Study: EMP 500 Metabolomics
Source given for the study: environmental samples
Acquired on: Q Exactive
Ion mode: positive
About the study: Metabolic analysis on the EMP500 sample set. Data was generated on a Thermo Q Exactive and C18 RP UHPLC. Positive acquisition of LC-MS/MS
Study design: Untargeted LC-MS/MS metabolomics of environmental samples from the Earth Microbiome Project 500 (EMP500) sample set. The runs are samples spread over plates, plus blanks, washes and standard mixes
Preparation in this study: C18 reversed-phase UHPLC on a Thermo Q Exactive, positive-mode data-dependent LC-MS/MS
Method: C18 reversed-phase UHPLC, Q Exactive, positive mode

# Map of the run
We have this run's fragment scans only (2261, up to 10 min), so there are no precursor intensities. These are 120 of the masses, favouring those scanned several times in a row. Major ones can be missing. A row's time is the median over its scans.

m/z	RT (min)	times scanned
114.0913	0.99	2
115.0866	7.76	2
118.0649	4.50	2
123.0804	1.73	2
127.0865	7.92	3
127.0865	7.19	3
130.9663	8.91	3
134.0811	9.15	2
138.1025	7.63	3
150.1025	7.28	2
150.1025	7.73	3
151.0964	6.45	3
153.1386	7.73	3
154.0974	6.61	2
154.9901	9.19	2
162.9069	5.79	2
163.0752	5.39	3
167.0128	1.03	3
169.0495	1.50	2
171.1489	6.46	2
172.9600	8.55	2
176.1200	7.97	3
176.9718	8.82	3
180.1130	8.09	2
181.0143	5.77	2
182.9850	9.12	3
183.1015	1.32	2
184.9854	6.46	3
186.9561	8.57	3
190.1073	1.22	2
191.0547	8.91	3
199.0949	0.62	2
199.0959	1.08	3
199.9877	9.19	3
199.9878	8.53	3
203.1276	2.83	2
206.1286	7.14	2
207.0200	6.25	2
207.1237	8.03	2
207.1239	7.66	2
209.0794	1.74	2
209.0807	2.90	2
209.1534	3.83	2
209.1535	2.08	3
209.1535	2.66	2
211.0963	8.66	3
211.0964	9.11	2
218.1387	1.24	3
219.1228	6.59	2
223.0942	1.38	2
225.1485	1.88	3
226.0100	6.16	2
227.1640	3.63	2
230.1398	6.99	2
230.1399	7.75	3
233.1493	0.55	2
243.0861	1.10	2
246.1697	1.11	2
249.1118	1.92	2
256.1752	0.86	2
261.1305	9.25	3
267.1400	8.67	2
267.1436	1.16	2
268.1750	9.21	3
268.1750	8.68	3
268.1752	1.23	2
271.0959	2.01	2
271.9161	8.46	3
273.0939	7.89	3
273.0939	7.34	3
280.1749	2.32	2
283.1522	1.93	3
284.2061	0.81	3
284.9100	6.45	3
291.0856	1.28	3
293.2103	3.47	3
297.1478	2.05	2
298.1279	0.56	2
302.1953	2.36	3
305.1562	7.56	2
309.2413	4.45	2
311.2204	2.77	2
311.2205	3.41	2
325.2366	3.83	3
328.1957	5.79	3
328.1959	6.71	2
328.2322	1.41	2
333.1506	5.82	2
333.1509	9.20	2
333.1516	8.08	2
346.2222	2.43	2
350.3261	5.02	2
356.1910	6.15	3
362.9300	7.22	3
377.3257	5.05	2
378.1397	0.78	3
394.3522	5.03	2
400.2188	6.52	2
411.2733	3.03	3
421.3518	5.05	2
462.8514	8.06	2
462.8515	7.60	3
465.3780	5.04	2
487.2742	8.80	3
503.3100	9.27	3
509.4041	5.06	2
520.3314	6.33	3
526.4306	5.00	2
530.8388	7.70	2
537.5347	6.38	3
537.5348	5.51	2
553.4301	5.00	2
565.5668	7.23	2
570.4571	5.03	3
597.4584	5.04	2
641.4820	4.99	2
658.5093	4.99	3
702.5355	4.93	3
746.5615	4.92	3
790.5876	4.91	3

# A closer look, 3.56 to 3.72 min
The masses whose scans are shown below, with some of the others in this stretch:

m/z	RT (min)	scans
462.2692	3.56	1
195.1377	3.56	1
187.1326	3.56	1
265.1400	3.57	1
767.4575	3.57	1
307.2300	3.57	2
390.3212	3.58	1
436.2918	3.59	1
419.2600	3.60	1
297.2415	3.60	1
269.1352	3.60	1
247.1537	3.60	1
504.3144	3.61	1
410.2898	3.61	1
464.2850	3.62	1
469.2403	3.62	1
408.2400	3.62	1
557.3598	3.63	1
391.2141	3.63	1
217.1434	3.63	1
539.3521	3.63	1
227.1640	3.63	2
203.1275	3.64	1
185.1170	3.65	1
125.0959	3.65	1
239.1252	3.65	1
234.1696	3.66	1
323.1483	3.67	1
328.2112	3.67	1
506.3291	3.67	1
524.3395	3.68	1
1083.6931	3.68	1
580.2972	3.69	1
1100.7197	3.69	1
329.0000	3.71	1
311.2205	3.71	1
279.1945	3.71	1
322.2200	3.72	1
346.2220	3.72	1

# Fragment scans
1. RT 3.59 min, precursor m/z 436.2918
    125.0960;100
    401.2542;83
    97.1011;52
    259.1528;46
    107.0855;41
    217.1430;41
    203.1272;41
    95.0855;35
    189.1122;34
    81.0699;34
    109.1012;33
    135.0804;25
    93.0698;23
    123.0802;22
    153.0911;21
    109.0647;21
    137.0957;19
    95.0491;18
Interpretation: Ion formula probably C21H42NO8+.
Peak formulas, by exact mass: 81.0699: C6H9+; 93.0698: C7H9+; 95.0491: C6H7O+; 95.0855: C7H11+; 97.1011: C7H13+; 107.0855: C8H11+; 109.0647: C7H9O+; 109.1012: C8H13+; 123.0802: C8H11O+; 125.0960: C8H13O+; 135.0804: C9H11O+; 137.0957: C9H13O+; 153.0911: C9H13O2+; 189.1122: C9H17O4+; 203.1272: C10H19O4+; 217.1430: C11H21O4+; 259.1528: C13H23O5+ (loss of C8H19NO3); 401.2542: C21H37O7+ (loss of H2O + NH3)

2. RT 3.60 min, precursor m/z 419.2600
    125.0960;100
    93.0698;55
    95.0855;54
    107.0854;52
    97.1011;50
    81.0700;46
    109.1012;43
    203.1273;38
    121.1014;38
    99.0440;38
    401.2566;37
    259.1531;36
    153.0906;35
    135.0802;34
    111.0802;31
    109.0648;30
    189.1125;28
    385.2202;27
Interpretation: Low-mass fragments fit 125.0960 C8H13O+, 121.1014 C9H13+, 109.1012 C8H13+, 109.0648 C7H9O+, 107.0854 C8H11+, 99.0440 C5H7O2+, 97.1011 C7H13+, 95.0855 C7H11+, 93.0698 C7H9+, 81.0700 C6H9+.

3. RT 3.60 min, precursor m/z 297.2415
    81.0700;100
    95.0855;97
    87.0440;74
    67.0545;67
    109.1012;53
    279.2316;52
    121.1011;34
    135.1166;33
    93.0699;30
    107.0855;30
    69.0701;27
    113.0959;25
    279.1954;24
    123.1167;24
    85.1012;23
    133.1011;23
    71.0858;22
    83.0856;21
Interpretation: Likely formula C18H32O3 ([M+H]+, ion C18H33O3+). Confidence 0.83.
Peak formulas, by exact mass: 67.0545: C5H7+; 69.0701: C5H9+; 71.0858: C5H11+; 81.0700: C6H9+; 83.0856: C6H11+; 85.1012: C6H13+; 87.0440: C4H7O2+; 93.0699: C7H9+; 95.0855: C7H11+; 107.0855: C8H11+ (loss of C10H22O3); 109.1012: C8H13+ (loss of C10H20O3); 113.0959: C7H13O+ (loss of C11H20O2); 121.1011: C9H13+ (loss of C9H20O3); 123.1167: C9H15+ (loss of C9H18O3); 133.1011: C10H13+; 135.1166: C10H15+ (loss of C8H18O3); 279.2316: C18H31O2+ (loss of H2O)

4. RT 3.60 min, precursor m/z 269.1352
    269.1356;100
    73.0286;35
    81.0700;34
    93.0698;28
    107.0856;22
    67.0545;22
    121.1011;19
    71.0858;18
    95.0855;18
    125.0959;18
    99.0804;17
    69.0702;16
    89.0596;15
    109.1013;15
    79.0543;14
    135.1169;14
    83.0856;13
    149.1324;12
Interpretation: Ion formula probably C12H22NaO5+. The call may need more than this one scan. Confidence 0.67.
Peak formulas, by exact mass: 67.0545: C5H7+; 69.0702: C5H9+; 71.0858: C5H11+ (loss of C7H11NaO5); 73.0286: C3H5O2+ (loss of C9H17NaO3); 79.0543: C6H7+; 81.0700: C6H9+ (loss of C6H13NaO5); 83.0856: C6H11+ (loss of C6H11NaO5); 89.0596: C4H9O2+ (loss of C8H13NaO3); 93.0698: C7H9+; 95.0855: C7H11+ (loss of C5H11NaO5); 99.0804: C6H11O+ (loss of C6H11NaO4); 107.0856: C8H11+; 109.1013: C8H13+ (loss of C4H9NaO5); 121.1011: C9H13+; 125.0959: C8H13O+ (loss of C4H9NaO4); 135.1169: C10H15+; 149.1324: C11H17+; 269.1356: C12H22NaO5+ precursor

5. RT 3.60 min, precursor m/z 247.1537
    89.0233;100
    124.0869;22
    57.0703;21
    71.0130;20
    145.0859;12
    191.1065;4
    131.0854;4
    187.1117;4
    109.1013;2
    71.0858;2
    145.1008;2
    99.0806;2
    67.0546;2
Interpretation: [M+H]+ of C12H22O5; best candidate, uncertain: dibutyl (s)-malate, CCCCOC(=O)CC(O)C(=O)OCCCC. Confidence 0.66. Class: Hydroxy acids and derivatives.
Ranked candidates for C12H22O5 [M+H]+: dibutyl (s)-malate, CCCCOC(=O)CC(O)C(=O)OCCCC 0.66; none of these 0.34
Peak formulas, by exact mass: 57.0703: C4H9+ (loss of C8H14O5); 71.0130: C3H3O2+ (loss of C9H20O3); 89.0233: C3H5O3+ (loss of C9H18O2); 131.0854: C10H11+; 145.0859: C7H13O3+ (loss of C5H10O2)

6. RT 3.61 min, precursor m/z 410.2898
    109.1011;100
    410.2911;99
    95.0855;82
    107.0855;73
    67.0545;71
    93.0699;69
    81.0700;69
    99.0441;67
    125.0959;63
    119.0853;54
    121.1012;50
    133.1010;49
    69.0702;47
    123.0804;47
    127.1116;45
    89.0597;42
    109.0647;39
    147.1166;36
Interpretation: Ion formula C23H40NO5+; adduct and structure open. Confidence 0.99.
Peak formulas, by exact mass: 67.0545: C5H7+; 69.0702: C5H9+; 81.0700: C6H9+; 93.0699: C7H9+; 95.0855: C7H11+; 99.0441: C5H7O2+; 107.0855: C8H11+; 109.0647: C7H9O+; 109.1011: C8H13+; 119.0853: C9H11+; 121.1012: C9H13+; 123.0804: C8H11O+; 125.0959: C8H13O+; 127.1116: C8H15O+; 133.1010: C10H13+; 147.1166: C11H15+; 410.2911: C23H40NO5+ precursor

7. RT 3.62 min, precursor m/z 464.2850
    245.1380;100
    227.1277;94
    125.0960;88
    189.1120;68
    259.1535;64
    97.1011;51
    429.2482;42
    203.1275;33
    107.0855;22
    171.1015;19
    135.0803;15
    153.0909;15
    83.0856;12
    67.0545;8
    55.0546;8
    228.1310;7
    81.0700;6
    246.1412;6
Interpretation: Likely formula C22H38O9 ([M+NH4]+, ion C22H42NO9+). Confidence 0.99.
Ranked candidates for C22H38O9 [M+NH4]+: COC(=O)CCCCCCCC(=O)OCC(O)COC(=O)CCCCCCCC(=O)O (in silico) 0.05; COC(=O)CCCCCCCC(=O)OC(CO)COC(=O)CCCCCCCC(=O)O (in silico) 0.04; COC(=O)CCCCCCCC(=O)OCC(CO)OC(=O)CCCCCCCC(=O)O (in silico) 0.04; none of these 0.87
Peak formulas, by exact mass: 55.0546: C4H7+; 67.0545: C5H7+; 81.0700: C6H9+; 83.0856: C6H11+; 97.1011: C7H13+; 107.0855: C8H11+; 125.0960: C8H13O+; 135.0803: C9H11O+; 153.0909: C9H13O2+; 171.1015: C9H15O3+; 189.1120: C9H17O4+; 203.1275: C10H19O4+; 227.1277: C12H19O4+; 245.1380: C12H21O5+; 259.1535: C13H23O5+; 429.2482: C22H37O8+ (loss of H2O + NH3)

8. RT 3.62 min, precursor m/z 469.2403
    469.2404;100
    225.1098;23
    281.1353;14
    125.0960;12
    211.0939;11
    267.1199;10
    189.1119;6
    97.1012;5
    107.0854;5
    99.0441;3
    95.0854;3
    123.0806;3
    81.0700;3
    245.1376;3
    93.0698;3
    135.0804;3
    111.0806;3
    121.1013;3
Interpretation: Comes out with scan 7, and together they fit one molecule, C22H38O9, as [M+NH4]+ there and [M+Na]+ here. The ion is then C22H38NaO9+.
Peak formulas, by exact mass: 81.0700: C6H9+; 93.0698: C7H9+; 95.0854: C7H11+; 97.1012: C7H13+; 99.0441: C5H7O2+; 107.0854: C8H11+; 111.0806: C7H11O+; 121.1013: C9H13+; 123.0806: C8H11O+; 125.0960: C8H13O+; 135.0804: C9H11O+; 189.1119: C9H17O4+; 211.0939: C9H16NaO4+; 225.1098: C10H18NaO4+; 245.1376: C12H21O5+; 267.1199: C12H20NaO5+; 281.1353: C13H22NaO5+ (loss of C9H16O4); 469.2404: C22H38NaO9+ precursor

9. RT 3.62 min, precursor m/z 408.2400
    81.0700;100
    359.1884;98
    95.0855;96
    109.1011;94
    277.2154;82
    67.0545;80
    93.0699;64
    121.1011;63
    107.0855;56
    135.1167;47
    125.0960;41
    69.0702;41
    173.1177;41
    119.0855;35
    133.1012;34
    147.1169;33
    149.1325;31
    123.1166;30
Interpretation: Likely formula C19H34O6S ([M+NH4]+, ion C19H38NO6S+). Confidence 0.78.
Peak formulas, by exact mass: 67.0545: C5H7+; 69.0702: C5H9+; 81.0700: C6H9+; 93.0699: C7H9+; 95.0855: C7H11+; 107.0855: C8H11+; 109.1011: C8H13+; 119.0855: C9H11+; 121.1011: C9H13+; 123.1166: C9H15+; 125.0960: C8H13O+; 133.1012: C10H13+; 135.1167: C10H15+; 147.1169: C11H15+; 149.1325: C11H17+; 173.1177: C9H17O3+; 277.2154: C18H29O2+; 359.1884: C18H31O5S+

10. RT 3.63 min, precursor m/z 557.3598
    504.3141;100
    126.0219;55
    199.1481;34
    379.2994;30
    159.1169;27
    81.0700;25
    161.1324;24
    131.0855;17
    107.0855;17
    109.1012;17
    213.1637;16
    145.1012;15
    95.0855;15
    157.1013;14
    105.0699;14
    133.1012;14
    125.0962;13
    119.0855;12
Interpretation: Likely formula C29H49NO6S ([M+NH4]+, ion C29H53N2O6S+). Confidence 0.92. Class: Steroids and steroid derivatives.
Peak formulas, by exact mass: 81.0700: C6H9+; 95.0855: C7H11+; 105.0699: C8H9+; 107.0855: C8H11+; 109.1012: C8H13+; 119.0855: C9H11+; 125.0962: C8H13O+; 126.0219: C2H8NO3S+; 131.0855: C10H11+; 133.1012: C10H13+; 145.1012: C11H13+; 157.1013: C12H13+; 159.1169: C12H15+; 161.1324: C12H17+; 199.1481: C15H19+; 213.1637: C16H21+; 504.3141: C29H46NO4S+ (loss of 2 H2O + NH3)

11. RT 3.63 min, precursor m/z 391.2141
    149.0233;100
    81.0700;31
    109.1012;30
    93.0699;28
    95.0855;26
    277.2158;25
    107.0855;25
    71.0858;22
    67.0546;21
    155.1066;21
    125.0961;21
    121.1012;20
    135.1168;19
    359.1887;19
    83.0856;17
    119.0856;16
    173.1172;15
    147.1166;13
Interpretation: Elutes with scan 9, and the two masses fit one molecule, C19H34O6S, as [M+NH4]+ there and [M+H]+ here. So this ion is probably C19H35O6S+.
Peak formulas, by exact mass: 67.0546: C5H7+; 71.0858: C5H11+; 81.0700: C6H9+; 83.0856: C6H11+; 93.0699: C7H9+; 95.0855: C7H11+; 107.0855: C8H11+; 109.1012: C8H13+; 119.0856: C9H11+; 121.1012: C9H13+; 125.0961: C8H13O+; 135.1168: C10H15+; 147.1166: C11H15+; 149.0233: C8H5O3+; 155.1066: C9H15O2+; 173.1172: C9H17O3+; 277.2158: C18H29O2+; 359.1887: C18H31O5S+ (loss of CH4O)

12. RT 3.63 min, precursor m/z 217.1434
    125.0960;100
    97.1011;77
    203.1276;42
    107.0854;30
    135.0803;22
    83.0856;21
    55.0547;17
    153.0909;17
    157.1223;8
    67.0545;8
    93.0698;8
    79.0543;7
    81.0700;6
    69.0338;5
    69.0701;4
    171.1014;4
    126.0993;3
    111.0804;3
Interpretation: Likely Dimethyl azelate, COC(=O)CCCCCCCC(=O)OC (C11H20O4, [M+H]+). Confidence 0.71.
Ranked candidates for C11H20O4 [M+H]+: Dimethyl azelate, COC(=O)CCCCCCCC(=O)OC 0.71; 10-Methoxy-10-oxodecanoic acid, COC(=O)CCCCCCCCC(=O)O 0.04; none of these 0.25
Peak formulas, by exact mass: 55.0547: C4H7+ (loss of C7H14O4); 67.0545: C5H7+ (loss of C6H14O4); 69.0338: C4H5O+ (loss of C7H16O3); 69.0701: C5H9+ (loss of C6H12O4); 79.0543: C6H7+; 81.0700: C6H9+ (loss of C5H12O4); 83.0856: C6H11+ (loss of C5H10O4); 93.0698: C7H9+; 97.1011: C7H13+ (loss of C4H8O4); 107.0854: C8H11+; 125.0960: C8H13O+ (loss of C3H8O3); 135.0803: C9H11O+; 153.0909: C9H13O2+; 157.1223: C9H17O2+ (loss of C2H4O2); 203.1276: C10H19O4+ (loss of CH2)

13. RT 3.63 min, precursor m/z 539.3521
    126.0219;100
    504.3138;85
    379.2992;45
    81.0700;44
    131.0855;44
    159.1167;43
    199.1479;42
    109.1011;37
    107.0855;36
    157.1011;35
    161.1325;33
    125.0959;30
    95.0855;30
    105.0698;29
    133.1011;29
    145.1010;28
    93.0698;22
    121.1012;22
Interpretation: Ion formula probably C29H51N2O5S+. Another ion of the same compound would help confirm this. Confidence 0.74.
Peak formulas, by exact mass: 81.0700: C6H9+; 93.0698: C7H9+; 95.0855: C7H11+; 105.0698: C8H9+; 107.0855: C8H11+; 109.1011: C8H13+; 121.1012: C9H13+; 125.0959: C8H13O+; 126.0219: C2H8NO3S+; 131.0855: C10H11+; 133.1011: C10H13+; 145.1010: C11H13+; 157.1011: C12H13+; 159.1167: C12H15+; 161.1325: C12H17+; 199.1479: C15H19+; 504.3138: C29H46NO4S+ (loss of H2O + NH3)

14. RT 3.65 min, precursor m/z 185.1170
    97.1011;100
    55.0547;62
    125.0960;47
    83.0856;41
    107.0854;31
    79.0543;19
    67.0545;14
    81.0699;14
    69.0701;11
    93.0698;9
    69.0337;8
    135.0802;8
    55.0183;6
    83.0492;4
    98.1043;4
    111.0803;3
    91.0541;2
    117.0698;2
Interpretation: Level 3: related to the [M+H-H2O]+ ion of Azelaic acid, O=C(O)CCCCCCCC(=O)O, with +CH2 (+14.0157 Da). That gives C10H17O3+. Suggests one more CH2 (methylated form or homolog). The link is tentative.
Peak formulas, by exact mass: 55.0183: C3H3O+ (loss of C7H14O2); 55.0547: C4H7+ (loss of C6H10O3); 67.0545: C5H7+ (loss of C5H10O3); 69.0337: C4H5O+ (loss of C6H12O2); 69.0701: C5H9+ (loss of C5H8O3); 79.0543: C6H7+ (loss of C4H10O3); 81.0699: C6H9+ (loss of C4H8O3); 83.0492: C5H7O+ (loss of C5H10O2); 83.0856: C6H11+ (loss of C4H6O3); 91.0541: C7H7+; 93.0698: C7H9+ (loss of C3H8O3); 97.1011: C7H13+ (loss of C3H4O3); 107.0854: C8H11+ (loss of C2H6O3); 111.0803: C7H11O+ (loss of C3H6O2); 125.0960: C8H13O+ (loss of C2H4O2); 135.0802: C9H11O+

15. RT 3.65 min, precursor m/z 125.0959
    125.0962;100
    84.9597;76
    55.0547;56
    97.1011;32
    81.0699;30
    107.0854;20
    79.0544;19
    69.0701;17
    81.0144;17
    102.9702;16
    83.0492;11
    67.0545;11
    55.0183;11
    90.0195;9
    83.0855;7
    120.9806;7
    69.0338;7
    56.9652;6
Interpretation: Ion formula C8H13O+; adduct and structure open. May be an in-source fragment. Confidence 1.00.
Peak formulas, by exact mass: 55.0183: C3H3O+ (loss of C5H10); 55.0547: C4H7+ (loss of C4H6O); 67.0545: C5H7+ (loss of C3H6O); 69.0338: C4H5O+ (loss of C4H8); 69.0701: C5H9+ (loss of C3H4O); 79.0544: C6H7+ (loss of C2H6O); 81.0699: C6H9+ (loss of C2H4O); 83.0492: C5H7O+ (loss of C3H6); 83.0855: C6H11+ (loss of C2H2O); 97.1011: C7H13+ (loss of CO); 107.0854: C8H11+ (loss of H2O); 125.0962: C8H13O+ precursor

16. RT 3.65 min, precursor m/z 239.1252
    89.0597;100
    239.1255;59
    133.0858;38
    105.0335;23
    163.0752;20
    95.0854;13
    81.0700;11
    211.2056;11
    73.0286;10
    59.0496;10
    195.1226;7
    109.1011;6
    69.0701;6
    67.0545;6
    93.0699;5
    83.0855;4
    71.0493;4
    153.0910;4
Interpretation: Elutes with scan 12, and together they fit one molecule, C11H20O4, as [M+H]+ there and [M+Na]+ here. The ion is then C11H20NaO4+.
Ranked candidates for C11H20O4 [M+Na]+: Undecanedioic acid, O=C(O)CCCCCCCCCC(=O)O 0.13; none of these 0.87
Peak formulas, by exact mass: 59.0496: C3H7O+ (loss of C8H13NaO3); 67.0545: C5H7+ (loss of C6H13NaO4); 69.0701: C5H9+ (loss of C6H11NaO4); 71.0493: C4H7O+ (loss of C7H13NaO3); 73.0286: C3H5O2+ (loss of C8H15NaO2); 81.0700: C6H9+ (loss of C5H11NaO4); 83.0855: C6H11+ (loss of C5H9NaO4); 89.0597: C4H9O2+ (loss of C7H11NaO2); 93.0699: C7H9+; 95.0854: C7H11+ (loss of C4H9NaO4); 105.0335: C7H5O+; 109.1011: C8H13+ (loss of C3H7NaO4); 133.0858: C6H13O3+ (loss of C5H7NaO); 153.0910: C9H13O2+; 239.1255: C11H20NaO4+ precursor

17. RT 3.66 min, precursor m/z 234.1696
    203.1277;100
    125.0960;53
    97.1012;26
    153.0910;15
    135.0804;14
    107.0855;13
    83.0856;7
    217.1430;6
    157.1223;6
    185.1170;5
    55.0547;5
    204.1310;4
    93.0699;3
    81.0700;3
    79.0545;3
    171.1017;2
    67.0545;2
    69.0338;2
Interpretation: Appears at about the same time as scan 12, and together they fit one molecule, C11H20O4, as [M+H]+ there and [M+NH4]+ here. [M+NH4]+ of C11H20O4; best candidate, uncertain: Dimethyl azelate, COC(=O)CCCCCCCC(=O)OC. Confidence 0.52.
Ranked candidates for C11H20O4 [M+NH4]+: Dimethyl azelate, COC(=O)CCCCCCCC(=O)OC 0.52; 10-Methoxy-10-oxodecanoic acid, COC(=O)CCCCCCCCC(=O)O 0.06; none of these 0.42
Peak formulas, by exact mass: 55.0547: C4H7+ (loss of C7H17NO4); 83.0856: C6H11+ (loss of C5H13NO4); 97.1012: C7H13+ (loss of C4H11NO4); 107.0855: C8H11+; 125.0960: C8H13O+; 135.0804: C9H11O+; 153.0910: C9H13O2+; 157.1223: C9H17O2+ (loss of C2H7NO2); 185.1170: C10H17O3+; 203.1277: C10H19O4+ (loss of CH5N); 217.1430: C11H21O4+ (loss of NH3)

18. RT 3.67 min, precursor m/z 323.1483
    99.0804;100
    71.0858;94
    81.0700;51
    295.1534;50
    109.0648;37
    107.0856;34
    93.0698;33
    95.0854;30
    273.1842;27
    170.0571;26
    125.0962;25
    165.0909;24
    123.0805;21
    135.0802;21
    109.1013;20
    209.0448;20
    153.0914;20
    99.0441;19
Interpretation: Ion formula C17H23O6+; adduct and structure open. Confidence 0.97.
Peak formulas, by exact mass: 71.0858: C5H11+; 81.0700: C6H9+; 93.0698: C7H9+; 95.0854: C7H11+; 99.0441: C5H7O2+; 99.0804: C6H11O+; 107.0856: C8H11+; 109.0648: C7H9O+; 109.1013: C8H13+; 123.0805: C8H11O+; 125.0962: C8H13O+ (loss of C9H10O5); 135.0802: C9H11O+ (loss of C8H12O5); 153.0914: C9H13O2+ (loss of C8H10O4); 165.0909: C10H13O2+ (loss of C7H10O4); 170.0571: C8H10O4+•; 209.0448: C10H9O5+ (loss of C7H14O); 295.1534: C16H23O5+ (loss of CO)

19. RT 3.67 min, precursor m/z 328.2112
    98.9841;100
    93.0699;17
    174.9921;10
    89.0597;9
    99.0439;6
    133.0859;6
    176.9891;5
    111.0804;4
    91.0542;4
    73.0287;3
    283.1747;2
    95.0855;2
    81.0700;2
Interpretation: Ion formula C17H30NO5+; adduct and structure open. A better scan would help confirm this. Much of the strong signal is not assigned to this ion.

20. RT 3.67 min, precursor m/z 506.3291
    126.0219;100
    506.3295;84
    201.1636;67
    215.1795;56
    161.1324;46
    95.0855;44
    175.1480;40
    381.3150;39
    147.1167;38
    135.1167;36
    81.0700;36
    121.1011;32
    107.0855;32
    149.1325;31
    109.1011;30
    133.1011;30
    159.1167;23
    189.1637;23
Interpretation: Ion formula C29H48NO4S+; adduct and structure open. Confidence 0.98.
Peak formulas, by exact mass: 81.0700: C6H9+; 95.0855: C7H11+; 107.0855: C8H11+; 109.1011: C8H13+; 121.1011: C9H13+; 126.0219: C2H8NO3S+; 133.1011: C10H13+; 135.1167: C10H15+; 147.1167: C11H15+; 149.1325: C11H17+; 159.1167: C12H15+; 161.1324: C12H17+; 175.1480: C13H19+; 189.1637: C14H21+; 201.1636: C15H21+; 215.1795: C16H23+; 381.3150: C27H41O+ (loss of C2H7NO3S); 506.3295: C29H48NO4S+ precursor

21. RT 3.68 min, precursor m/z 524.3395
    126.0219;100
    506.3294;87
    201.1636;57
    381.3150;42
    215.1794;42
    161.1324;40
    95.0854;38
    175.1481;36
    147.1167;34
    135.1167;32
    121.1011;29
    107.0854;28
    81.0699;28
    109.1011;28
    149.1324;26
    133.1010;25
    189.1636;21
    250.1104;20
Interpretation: [M+H-H2O]+ of C29H51NO6S; a weak lead is 3alpha,7alpha-dihydroxy-5beta-cholestan-26-oyl taurine, CC(CCCC(C)C1CCC2C3C(O)CC4CC(O)CCC4(C)C3CCC12C)C(=O)NCCS(=O)(=O)O or something close to it. Confidence 0.51. Class: Steroids and steroid derivatives.
Ranked candidates for C29H51NO6S [M+H-H2O]+: 3alpha,7alpha-dihydroxy-5beta-cholestan-26-oyl taurine, CC(CCCC(C)C1CCC2C3C(O)CC4CC(O)CCC4(C)C3CCC12C)C(=O)NCCS(=O)(=O)O 0.41; none of these 0.59
Peak formulas, by exact mass: 81.0699: C6H9+; 95.0854: C7H11+; 107.0854: C8H11+; 109.1011: C8H13+; 121.1011: C9H13+; 126.0219: C2H8NO3S+; 133.1010: C10H13+; 135.1167: C10H15+; 147.1167: C11H15+; 149.1324: C11H17+; 161.1324: C12H17+; 175.1481: C13H19+; 189.1636: C14H21+; 201.1636: C15H21+; 215.1794: C16H23+; 250.1104: C10H20NO4S+; 381.3150: C27H41O+; 506.3294: C29H48NO4S+ (loss of H2O)

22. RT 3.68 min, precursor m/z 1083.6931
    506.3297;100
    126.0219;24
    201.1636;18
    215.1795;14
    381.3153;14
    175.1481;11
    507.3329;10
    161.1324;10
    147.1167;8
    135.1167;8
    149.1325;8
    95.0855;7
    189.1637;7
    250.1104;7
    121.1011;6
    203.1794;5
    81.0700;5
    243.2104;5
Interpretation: Elutes with scan 21, and together they fit one molecule, C29H51NO6S, as [M+H-H2O]+ there and [2M+H]+ here. The ion is then C58H103N2O12S2+.
Peak formulas, by exact mass: 81.0700: C6H9+; 95.0855: C7H11+; 121.1011: C9H13+; 126.0219: C2H8NO3S+; 135.1167: C10H15+; 147.1167: C11H15+; 149.1325: C11H17+; 161.1324: C12H17+; 175.1481: C13H19+; 189.1637: C14H21+; 201.1636: C15H21+; 203.1794: C15H23+; 215.1795: C16H23+; 243.2104: C18H27+; 250.1104: C10H20NO4S+; 381.3153: C27H41O+

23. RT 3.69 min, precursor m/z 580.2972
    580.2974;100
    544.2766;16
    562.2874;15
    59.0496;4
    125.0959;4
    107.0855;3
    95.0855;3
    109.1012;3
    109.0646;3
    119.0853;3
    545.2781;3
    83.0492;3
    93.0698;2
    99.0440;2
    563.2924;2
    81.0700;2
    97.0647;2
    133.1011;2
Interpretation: Ion formula probably C26H46NO13+. A better scan would help confirm this. Confidence 0.63.
Peak formulas, by exact mass: 59.0496: C3H7O+; 81.0700: C6H9+; 83.0492: C5H7O+; 93.0698: C7H9+; 95.0855: C7H11+; 97.0647: C6H9O+; 99.0440: C5H7O2+; 107.0855: C8H11+; 109.0646: C7H9O+; 109.1012: C8H13+; 119.0853: C9H11+; 125.0959: C8H13O+; 133.1011: C10H13+; 544.2766: C26H42NO11+ (loss of 2 H2O); 562.2874: C26H44NO12+ (loss of H2O); 580.2974: C26H46NO13+ precursor

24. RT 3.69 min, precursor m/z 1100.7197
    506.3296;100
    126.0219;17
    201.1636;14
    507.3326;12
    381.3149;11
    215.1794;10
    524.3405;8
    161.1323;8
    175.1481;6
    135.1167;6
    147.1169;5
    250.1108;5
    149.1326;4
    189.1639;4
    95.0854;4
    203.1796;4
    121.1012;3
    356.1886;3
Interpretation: Ion formula C58H106N3O12S2+; adduct and structure open. Another ion of the same compound would help confirm this. Confidence 0.94.
Peak formulas, by exact mass: 95.0854: C7H11+; 126.0219: C2H8NO3S+; 135.1167: C10H15+; 147.1169: C11H15+; 149.1326: C11H17+; 161.1323: C12H17+; 175.1481: C13H19+; 189.1639: C14H21+; 201.1636: C15H21+; 215.1794: C16H23+; 250.1108: C10H20NO4S+; 381.3149: C27H41O+; 506.3296: C29H48NO4S+

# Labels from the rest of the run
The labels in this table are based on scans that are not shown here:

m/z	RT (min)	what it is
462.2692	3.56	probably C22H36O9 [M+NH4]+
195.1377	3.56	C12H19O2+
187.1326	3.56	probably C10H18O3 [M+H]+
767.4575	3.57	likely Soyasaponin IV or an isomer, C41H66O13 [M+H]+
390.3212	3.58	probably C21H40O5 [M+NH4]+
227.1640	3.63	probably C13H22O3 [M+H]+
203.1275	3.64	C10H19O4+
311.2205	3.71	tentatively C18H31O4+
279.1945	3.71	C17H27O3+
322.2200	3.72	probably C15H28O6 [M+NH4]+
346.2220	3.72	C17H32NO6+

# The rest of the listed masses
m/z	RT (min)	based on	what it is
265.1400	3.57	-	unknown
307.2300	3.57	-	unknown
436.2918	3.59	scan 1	tentatively C21H42NO8+
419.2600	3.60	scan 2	unknown
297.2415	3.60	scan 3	probably C18H32O3 [M+H]+
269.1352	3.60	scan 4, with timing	probably [M+Na]+ of the molecule that gives 247.1537 (tentatively dibutyl (s)-malate), usually a lab contaminant
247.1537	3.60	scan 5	tentatively dibutyl (s)-malate, C12H22O5 [M+H]+, usually a lab contaminant
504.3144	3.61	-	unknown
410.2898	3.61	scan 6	C23H40NO5+
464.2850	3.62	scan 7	probably C22H38O9 [M+NH4]+
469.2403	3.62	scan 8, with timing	probably [M+Na]+ of the molecule that gives 464.2850 (C22H38O9)
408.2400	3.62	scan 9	probably C19H34O6S [M+NH4]+
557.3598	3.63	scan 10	probably C29H49NO6S [M+NH4]+
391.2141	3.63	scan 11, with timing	probably [M+H]+ of the molecule that gives 408.2400 (C19H34O6S)
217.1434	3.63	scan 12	likely Dimethyl azelate, C11H20O4 [M+H]+
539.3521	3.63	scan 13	tentatively C29H51N2O5S+
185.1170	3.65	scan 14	C10H17O3+
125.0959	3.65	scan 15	C8H13O+
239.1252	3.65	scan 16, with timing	probably [M+Na]+ of the molecule that gives 217.1434 (likely Dimethyl azelate)
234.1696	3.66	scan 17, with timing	probably [M+NH4]+ of the molecule that gives 217.1434 (likely Dimethyl azelate)
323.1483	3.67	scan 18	C17H23O6+
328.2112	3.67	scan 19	probably C17H30NO5+ (the spectrum may be mixed)
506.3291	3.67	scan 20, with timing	probably [M+H-2H2O]+ of the molecule that gives 524.3395 (C29H51NO6S)
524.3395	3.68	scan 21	tentatively 3alpha,7alpha-dihydroxy-5beta-cholestan-26-oyl taurine or an isomer, C29H51NO6S [M+H-H2O]+
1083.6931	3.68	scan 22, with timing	probably [2M+H]+ of the molecule that gives 524.3395 (C29H51NO6S)
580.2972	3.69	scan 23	tentatively C26H46NO13+
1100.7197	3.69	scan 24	probably C58H106N3O12S2+
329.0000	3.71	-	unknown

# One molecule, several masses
- At 3.60 min, 2 masses probably come from one molecule, tentatively dibutyl (s)-malate (C12H22O5), usually a lab contaminant: 247.1537 [M+H]+ and 269.1352 [M+Na]+.
- At 3.62 min, 2 masses probably come from one molecule, C22H38O9: 464.2850 [M+NH4]+ and 469.2403 [M+Na]+.
- At 3.62 min, 2 masses probably come from one molecule, C19H34O6S: 408.2400 [M+NH4]+ and 391.2141 [M+H]+.
- At 3.63 min, 3 masses probably come from one molecule, likely Dimethyl azelate (C11H20O4): 217.1434 [M+H]+, 239.1252 [M+Na]+ and 234.1696 [M+NH4]+.
- At 3.68 min, 3 masses probably come from one molecule, tentatively 3alpha,7alpha-dihydroxy-5beta-cholestan-26-oyl taurine or an isomer (C29H51NO6S): 524.3395 [M+H-H2O]+, 506.3291 [M+H-2H2O]+ and 1083.6931 [2M+H]+.